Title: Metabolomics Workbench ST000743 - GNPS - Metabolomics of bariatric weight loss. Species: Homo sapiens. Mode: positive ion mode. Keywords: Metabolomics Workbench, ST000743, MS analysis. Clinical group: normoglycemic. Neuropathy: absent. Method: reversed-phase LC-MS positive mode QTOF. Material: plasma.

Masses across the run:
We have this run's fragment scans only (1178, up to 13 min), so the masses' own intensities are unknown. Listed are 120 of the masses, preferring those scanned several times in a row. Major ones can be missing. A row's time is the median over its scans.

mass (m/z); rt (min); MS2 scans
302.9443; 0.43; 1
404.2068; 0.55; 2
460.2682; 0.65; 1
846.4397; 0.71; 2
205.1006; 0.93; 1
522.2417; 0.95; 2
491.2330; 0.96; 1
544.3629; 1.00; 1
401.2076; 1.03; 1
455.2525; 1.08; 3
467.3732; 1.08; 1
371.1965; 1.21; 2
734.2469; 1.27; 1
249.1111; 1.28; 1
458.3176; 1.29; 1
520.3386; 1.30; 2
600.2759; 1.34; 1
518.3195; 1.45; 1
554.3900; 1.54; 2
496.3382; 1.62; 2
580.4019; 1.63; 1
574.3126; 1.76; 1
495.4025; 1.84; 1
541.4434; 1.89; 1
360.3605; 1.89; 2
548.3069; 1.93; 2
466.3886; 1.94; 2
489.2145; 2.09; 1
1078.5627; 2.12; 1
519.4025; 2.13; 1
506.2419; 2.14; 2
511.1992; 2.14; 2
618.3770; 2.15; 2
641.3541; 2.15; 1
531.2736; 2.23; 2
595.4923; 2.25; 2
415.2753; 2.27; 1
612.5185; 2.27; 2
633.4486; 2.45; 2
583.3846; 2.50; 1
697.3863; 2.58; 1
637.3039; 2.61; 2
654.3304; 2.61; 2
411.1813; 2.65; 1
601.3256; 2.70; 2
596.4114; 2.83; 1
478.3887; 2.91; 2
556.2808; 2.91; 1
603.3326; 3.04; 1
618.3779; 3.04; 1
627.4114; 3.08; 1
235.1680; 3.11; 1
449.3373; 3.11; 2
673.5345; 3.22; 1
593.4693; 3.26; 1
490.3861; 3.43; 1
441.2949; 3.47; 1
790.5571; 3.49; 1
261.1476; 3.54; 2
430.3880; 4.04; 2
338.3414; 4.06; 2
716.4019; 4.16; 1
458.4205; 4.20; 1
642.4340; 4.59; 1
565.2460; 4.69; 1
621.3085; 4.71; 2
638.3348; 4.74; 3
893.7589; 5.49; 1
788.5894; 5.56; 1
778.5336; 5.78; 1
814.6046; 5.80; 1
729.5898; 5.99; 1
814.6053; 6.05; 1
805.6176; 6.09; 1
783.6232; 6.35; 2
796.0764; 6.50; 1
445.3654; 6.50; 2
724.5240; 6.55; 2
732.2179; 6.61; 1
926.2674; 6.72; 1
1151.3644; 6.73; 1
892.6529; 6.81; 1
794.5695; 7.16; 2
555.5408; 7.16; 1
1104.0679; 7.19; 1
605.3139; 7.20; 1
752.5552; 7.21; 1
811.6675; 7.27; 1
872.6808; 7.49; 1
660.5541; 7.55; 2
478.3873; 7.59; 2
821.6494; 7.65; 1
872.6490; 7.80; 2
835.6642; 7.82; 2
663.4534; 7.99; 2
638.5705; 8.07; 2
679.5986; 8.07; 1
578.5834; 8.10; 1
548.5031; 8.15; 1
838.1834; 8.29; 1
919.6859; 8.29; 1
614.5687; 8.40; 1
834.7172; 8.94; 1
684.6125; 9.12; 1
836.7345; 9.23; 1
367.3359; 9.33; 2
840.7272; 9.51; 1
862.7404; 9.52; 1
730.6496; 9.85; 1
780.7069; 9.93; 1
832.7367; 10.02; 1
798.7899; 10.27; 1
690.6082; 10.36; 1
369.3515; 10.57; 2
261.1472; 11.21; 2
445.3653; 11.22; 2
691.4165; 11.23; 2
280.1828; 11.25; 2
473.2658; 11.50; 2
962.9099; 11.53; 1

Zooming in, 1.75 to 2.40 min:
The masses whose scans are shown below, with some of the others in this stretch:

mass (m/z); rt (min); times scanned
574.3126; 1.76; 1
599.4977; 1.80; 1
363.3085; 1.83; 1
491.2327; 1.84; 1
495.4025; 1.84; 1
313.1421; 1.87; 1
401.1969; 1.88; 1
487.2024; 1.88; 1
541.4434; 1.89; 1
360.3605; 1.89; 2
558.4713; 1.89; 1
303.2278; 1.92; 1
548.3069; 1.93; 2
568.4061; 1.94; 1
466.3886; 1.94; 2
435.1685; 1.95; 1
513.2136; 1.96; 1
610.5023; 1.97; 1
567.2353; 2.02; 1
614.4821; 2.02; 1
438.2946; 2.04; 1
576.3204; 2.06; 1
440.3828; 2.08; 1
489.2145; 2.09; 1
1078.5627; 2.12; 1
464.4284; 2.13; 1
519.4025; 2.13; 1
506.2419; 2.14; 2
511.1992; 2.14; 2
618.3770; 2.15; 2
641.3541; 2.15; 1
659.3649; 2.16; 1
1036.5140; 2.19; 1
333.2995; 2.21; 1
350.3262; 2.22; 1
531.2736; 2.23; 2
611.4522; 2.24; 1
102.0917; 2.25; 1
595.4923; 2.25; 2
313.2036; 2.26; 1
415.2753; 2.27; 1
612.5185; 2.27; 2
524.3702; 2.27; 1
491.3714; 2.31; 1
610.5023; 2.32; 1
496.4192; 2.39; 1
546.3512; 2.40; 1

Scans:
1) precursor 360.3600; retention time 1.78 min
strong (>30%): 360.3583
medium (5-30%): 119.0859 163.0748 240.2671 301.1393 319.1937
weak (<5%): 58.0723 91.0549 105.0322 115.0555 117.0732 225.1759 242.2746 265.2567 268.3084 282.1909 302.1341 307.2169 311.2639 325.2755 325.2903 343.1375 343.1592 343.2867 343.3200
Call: Fragments with one fitting formula: 119.0859 C9H11+, 91.0549 C7H7+.

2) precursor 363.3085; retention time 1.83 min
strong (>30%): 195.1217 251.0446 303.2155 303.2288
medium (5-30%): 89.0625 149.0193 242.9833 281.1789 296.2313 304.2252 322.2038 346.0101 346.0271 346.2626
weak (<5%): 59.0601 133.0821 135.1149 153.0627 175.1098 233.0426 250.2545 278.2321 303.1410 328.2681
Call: Composition C20H43O5+; not identified further. This scan alone may not settle the call. Much of the strong signal is not assigned to this ion.

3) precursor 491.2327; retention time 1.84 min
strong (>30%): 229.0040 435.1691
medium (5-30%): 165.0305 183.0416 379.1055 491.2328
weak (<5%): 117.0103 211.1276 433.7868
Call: Tentative composition C23H41O7P2+. Estimated probability 0.59.
Peak formulas, by exact mass: 491.2328 = C23H41O7P2+ (precursor); 435.1691 = C19H33O7P2+; 379.1055 = C15H25O7P2+; 165.0305 = C5H10O4P+

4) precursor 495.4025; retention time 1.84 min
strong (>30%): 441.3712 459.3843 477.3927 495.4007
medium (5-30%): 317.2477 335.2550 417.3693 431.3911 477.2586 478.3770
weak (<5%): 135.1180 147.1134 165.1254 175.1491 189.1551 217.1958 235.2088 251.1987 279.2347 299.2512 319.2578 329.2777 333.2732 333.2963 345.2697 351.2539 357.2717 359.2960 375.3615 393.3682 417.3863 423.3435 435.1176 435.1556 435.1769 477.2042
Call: Losses from the precursor: H2O to 477.3927, 2 H2O to 459.3843, 3 H2O to 441.3712.

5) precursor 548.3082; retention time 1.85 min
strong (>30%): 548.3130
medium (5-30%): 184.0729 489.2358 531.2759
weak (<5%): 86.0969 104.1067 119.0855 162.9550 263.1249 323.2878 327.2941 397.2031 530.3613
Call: Losses from the precursor: C3H9N to 489.2358. Fragments with one fitting formula: 119.0855 C9H11+, 104.1067 C5H14NO+.

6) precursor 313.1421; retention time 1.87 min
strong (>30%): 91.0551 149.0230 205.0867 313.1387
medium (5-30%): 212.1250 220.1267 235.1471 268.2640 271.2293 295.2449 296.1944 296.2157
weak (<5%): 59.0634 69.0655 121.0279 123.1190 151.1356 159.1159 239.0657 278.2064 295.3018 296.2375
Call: Candidate ion formulas, none certain: C19H21O4+ 0.77. If C19H21O4+: fragment formulas: 235.1471 C18H19+, 205.0867 C12H13O3+, 149.0230 C8H5O3+, 91.0551 C7H7+.

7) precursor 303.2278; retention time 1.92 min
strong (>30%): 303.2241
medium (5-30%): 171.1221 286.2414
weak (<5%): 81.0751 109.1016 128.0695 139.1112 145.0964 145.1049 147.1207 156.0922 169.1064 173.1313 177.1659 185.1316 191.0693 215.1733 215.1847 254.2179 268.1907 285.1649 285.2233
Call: Losses from the precursor: H2O + NH3 to 268.1907. Fragments with one fitting formula: 145.0964 C6H13N2O2+, 109.1016 C8H13+.

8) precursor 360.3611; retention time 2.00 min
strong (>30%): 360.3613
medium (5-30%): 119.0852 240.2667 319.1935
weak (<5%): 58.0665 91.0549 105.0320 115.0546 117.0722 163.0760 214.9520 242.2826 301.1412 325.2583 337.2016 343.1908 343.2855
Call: Tentative composition C25H46N+. The call may need more than this one scan.

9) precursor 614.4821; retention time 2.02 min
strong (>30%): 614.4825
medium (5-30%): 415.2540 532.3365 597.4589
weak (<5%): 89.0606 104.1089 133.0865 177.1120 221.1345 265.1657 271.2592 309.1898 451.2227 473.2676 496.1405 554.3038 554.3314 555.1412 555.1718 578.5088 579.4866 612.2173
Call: C31H68NO10+; most likely C31H64O10 as [M+NH4]+. No structure assigned. Estimated probability 0.83.
Candidates for C31H64O10 [M+NH4]+, with the chance of each: CCCCCCCCCCCCCOCCOCCOCCOCCOCCOCCOCCOCCOCCO, p=17%; CC(C)CCCCCCCCCCOCCOCCOCCOCCOCCOCCOCCOCCOCCO, p=7%; CCCCCCCCCCCC(C)OCCOCCOCCOCCOCCOCCOCCOCCOCCO (in silico), p=6%; something else, p=70%
Peak formulas, by exact mass: 614.4825 = C31H68NO10+ (precursor); 597.4589 = C31H65O10+; 415.2540 = C18H39O10+; 309.1898 = C14H29O7+; 265.1657 = C12H25O6+; 177.1120 = C8H17O4+; 133.0865 = C6H13O3+; 89.0606 = C4H9O2+

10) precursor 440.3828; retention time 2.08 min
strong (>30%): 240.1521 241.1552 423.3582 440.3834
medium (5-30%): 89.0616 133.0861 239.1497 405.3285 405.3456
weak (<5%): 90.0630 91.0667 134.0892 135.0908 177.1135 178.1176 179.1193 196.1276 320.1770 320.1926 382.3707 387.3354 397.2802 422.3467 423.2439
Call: Losses from the precursor: NH3 to 423.3582, H2O + NH3 to 405.3456. Fragments with one fitting formula: 133.0861 C6H13O3+. Often a marker: 133.0861 (polyethylene glycol unit); isomers are possible.

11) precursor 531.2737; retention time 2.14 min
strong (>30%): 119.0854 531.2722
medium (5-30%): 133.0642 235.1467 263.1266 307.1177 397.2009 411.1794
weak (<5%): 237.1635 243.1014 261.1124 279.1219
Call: Tentative composition C33H39O6+. This ion alone may not settle the call. Estimated probability 0.86.
Peak formulas, by exact mass: 531.2722 = C33H39O6+ (precursor); 411.1794 = C24H27O6+; 397.2009 = C24H29O5+; 307.1177 = C16H19O6+; 263.1266 = C15H19O4+; 243.1014 = C15H15O3+; 133.0642 = C9H9O+; 119.0854 = C9H11+

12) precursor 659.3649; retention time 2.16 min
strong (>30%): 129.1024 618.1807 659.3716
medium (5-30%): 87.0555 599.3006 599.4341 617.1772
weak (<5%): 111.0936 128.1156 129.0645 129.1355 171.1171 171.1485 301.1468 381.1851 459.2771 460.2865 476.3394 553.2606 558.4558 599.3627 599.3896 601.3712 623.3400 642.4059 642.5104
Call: Fragments with one fitting formula: 129.1024 C6H13N2O+, 87.0555 C3H7N2O+.

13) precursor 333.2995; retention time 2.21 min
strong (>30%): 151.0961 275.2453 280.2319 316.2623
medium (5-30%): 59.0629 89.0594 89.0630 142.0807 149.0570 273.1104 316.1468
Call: Composition C19H41O4+; not identified further. This scan alone may not settle the call.

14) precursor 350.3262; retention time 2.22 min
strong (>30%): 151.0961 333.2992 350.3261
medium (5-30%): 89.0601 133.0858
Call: [M+NH4]+ of C19H40O4; a weak lead is 2-[2-(2-tridecoxyethoxy)ethoxy]ethanol, CCCCCCCCCCCCCOCCOCCOCCO or something close to it. Estimated probability 0.51.
Peak formulas, by exact mass: 350.3261 = C19H44NO4+ (precursor); 333.2992 = C19H41O4+; 151.0961 = C6H15O4+

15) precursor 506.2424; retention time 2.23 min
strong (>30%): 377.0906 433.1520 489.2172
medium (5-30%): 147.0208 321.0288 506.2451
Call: C23H42NO7P2+; most likely C23H38O7P2 as [M+NH4]+. No structure assigned. Estimated probability 0.81.
Candidates for C23H38O7P2 [M+NH4]+, with the chance of each: CC(C)(C)c1cc(C(C)(C)C)c(OP2OCC3(CO2)COP(=O)(O)OC3)c(C(C)(C)C)c1 (in silico), p=18%; something else, p=82%
Peak formulas, by exact mass: 506.2451 = C23H42NO7P2+ (precursor); 489.2172 = C23H39O7P2+; 433.1520 = C19H31O7P2+; 377.0906 = C15H23O7P2+; 321.0288 = C11H15O7P2+; 147.0208 = C5H8O3P+

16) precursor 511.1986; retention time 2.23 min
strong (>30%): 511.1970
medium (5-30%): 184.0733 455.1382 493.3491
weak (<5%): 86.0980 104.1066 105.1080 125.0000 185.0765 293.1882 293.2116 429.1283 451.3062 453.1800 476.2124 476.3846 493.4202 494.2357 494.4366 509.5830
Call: Elutes with scan 15, and together they fit one molecule, C23H38O7P2, as [M+NH4]+ there and [M+Na]+ here. Going by this scan only: Losses from the precursor: C4H8 to 455.1382. Fragments with one fitting formula: 104.1066 C5H14NO+. Often a marker: 104.1066 (choline); isomers are possible.

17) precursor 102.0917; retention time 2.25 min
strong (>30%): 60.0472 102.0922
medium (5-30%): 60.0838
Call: Tentative composition C5H12NO+.

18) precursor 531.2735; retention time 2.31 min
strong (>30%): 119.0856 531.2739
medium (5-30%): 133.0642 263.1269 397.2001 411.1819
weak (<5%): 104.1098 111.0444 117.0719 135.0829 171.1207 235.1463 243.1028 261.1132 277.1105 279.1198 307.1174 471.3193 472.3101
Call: Tentative composition C33H39O6+. This ion alone may not settle the call. Estimated probability 0.74.
Peak formulas, by exact mass: 531.2739 = C33H39O6+ (precursor); 411.1819 = C24H27O6+; 397.2001 = C24H29O5+; 307.1174 = C16H19O6+; 263.1269 = C15H19O4+; 133.0642 = C9H9O+; 119.0856 = C9H11+

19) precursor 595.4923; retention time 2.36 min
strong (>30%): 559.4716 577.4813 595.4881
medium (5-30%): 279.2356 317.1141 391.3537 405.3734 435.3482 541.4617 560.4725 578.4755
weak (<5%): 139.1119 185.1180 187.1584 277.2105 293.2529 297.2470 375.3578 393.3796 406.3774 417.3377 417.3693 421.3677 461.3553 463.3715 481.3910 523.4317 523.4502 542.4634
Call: Losses from the precursor: H2O to 577.4813, 2 H2O to 559.4716.

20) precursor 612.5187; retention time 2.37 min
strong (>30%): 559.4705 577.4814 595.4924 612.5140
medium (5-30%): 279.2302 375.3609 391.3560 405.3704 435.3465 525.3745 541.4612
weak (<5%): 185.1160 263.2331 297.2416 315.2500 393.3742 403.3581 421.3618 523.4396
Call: C36H70NO6+; most likely C36H66O6 as [M+NH4]+. No structure assigned. Estimated probability 0.86.
Peak formulas, by exact mass: 612.5140 = C36H70NO6+ (precursor); 595.4924 = C36H67O6+; 577.4814 = C36H65O5+; 559.4705 = C36H63O4+; 541.4612 = C36H61O3+; 391.3560 = C26H47O2+; 375.3609 = C26H47O+

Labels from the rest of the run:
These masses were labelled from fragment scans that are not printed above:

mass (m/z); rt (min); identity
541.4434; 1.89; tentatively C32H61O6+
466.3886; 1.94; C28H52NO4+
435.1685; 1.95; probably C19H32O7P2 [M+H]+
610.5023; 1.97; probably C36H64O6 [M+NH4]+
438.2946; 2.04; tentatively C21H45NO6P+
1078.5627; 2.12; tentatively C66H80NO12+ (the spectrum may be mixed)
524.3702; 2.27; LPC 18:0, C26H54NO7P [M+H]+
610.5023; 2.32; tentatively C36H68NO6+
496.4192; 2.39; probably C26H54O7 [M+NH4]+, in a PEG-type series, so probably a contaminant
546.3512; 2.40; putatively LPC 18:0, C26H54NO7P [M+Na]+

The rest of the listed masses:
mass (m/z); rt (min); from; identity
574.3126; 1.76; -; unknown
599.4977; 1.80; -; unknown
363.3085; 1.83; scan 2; probably C20H43O5+ (the spectrum may be mixed)
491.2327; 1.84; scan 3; tentatively C23H41O7P2+
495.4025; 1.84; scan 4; unknown
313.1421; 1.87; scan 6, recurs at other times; unknown (perhaps background, or a peak's tail)
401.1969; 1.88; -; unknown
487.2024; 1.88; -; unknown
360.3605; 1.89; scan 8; tentatively C25H46N+
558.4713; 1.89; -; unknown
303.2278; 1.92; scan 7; unknown
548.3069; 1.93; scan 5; unknown
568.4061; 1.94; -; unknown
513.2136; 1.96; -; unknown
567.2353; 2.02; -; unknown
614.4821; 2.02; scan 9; probably C31H64O10 [M+NH4]+
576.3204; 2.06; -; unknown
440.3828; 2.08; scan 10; unknown
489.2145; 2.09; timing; probably [M+H]+ of the molecule that gives 506.2419 (C23H38O7P2)
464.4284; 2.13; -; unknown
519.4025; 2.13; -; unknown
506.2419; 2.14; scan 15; probably C23H38O7P2 [M+NH4]+
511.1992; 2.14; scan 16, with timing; probably [M+Na]+ of the molecule that gives 506.2419 (C23H38O7P2)
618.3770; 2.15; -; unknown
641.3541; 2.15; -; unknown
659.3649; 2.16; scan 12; unknown
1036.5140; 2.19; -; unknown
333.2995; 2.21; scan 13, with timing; probably [M+H]+ of the molecule that gives 350.3262 (tentatively 2-[2-(2-tridecoxyethoxy)ethoxy]ethanol or an isomer), usually a lab contaminant
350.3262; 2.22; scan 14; tentatively 2-[2-(2-tridecoxyethoxy)ethoxy]ethanol or an isomer, C19H40O4 [M+NH4]+, usually a lab contaminant
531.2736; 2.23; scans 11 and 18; tentatively C33H39O6+
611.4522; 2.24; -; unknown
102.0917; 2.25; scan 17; tentatively C5H12NO+
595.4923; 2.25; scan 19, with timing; probably [M+H]+ of the molecule that gives 612.5185 (C36H66O6)
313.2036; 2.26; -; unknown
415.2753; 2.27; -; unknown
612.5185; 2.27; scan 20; probably C36H66O6 [M+NH4]+
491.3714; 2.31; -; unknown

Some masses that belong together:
- At 2.14 min, 3 masses probably come from one molecule, C23H38O7P2: 506.2419 [M+NH4]+, 489.2145 [M+H]+ and 511.1992 [M+Na]+.
- At 2.22 min, 2 masses probably come from one molecule, tentatively 2-[2-(2-tridecoxyethoxy)ethoxy]ethanol or an isomer (C19H40O4), usually a lab contaminant: 350.3262 [M+NH4]+ and 333.2995 [M+H]+.
- At 2.27 min, 2 masses probably come from one molecule, C36H66O6: 612.5185 [M+NH4]+ and 595.4923 [M+H]+.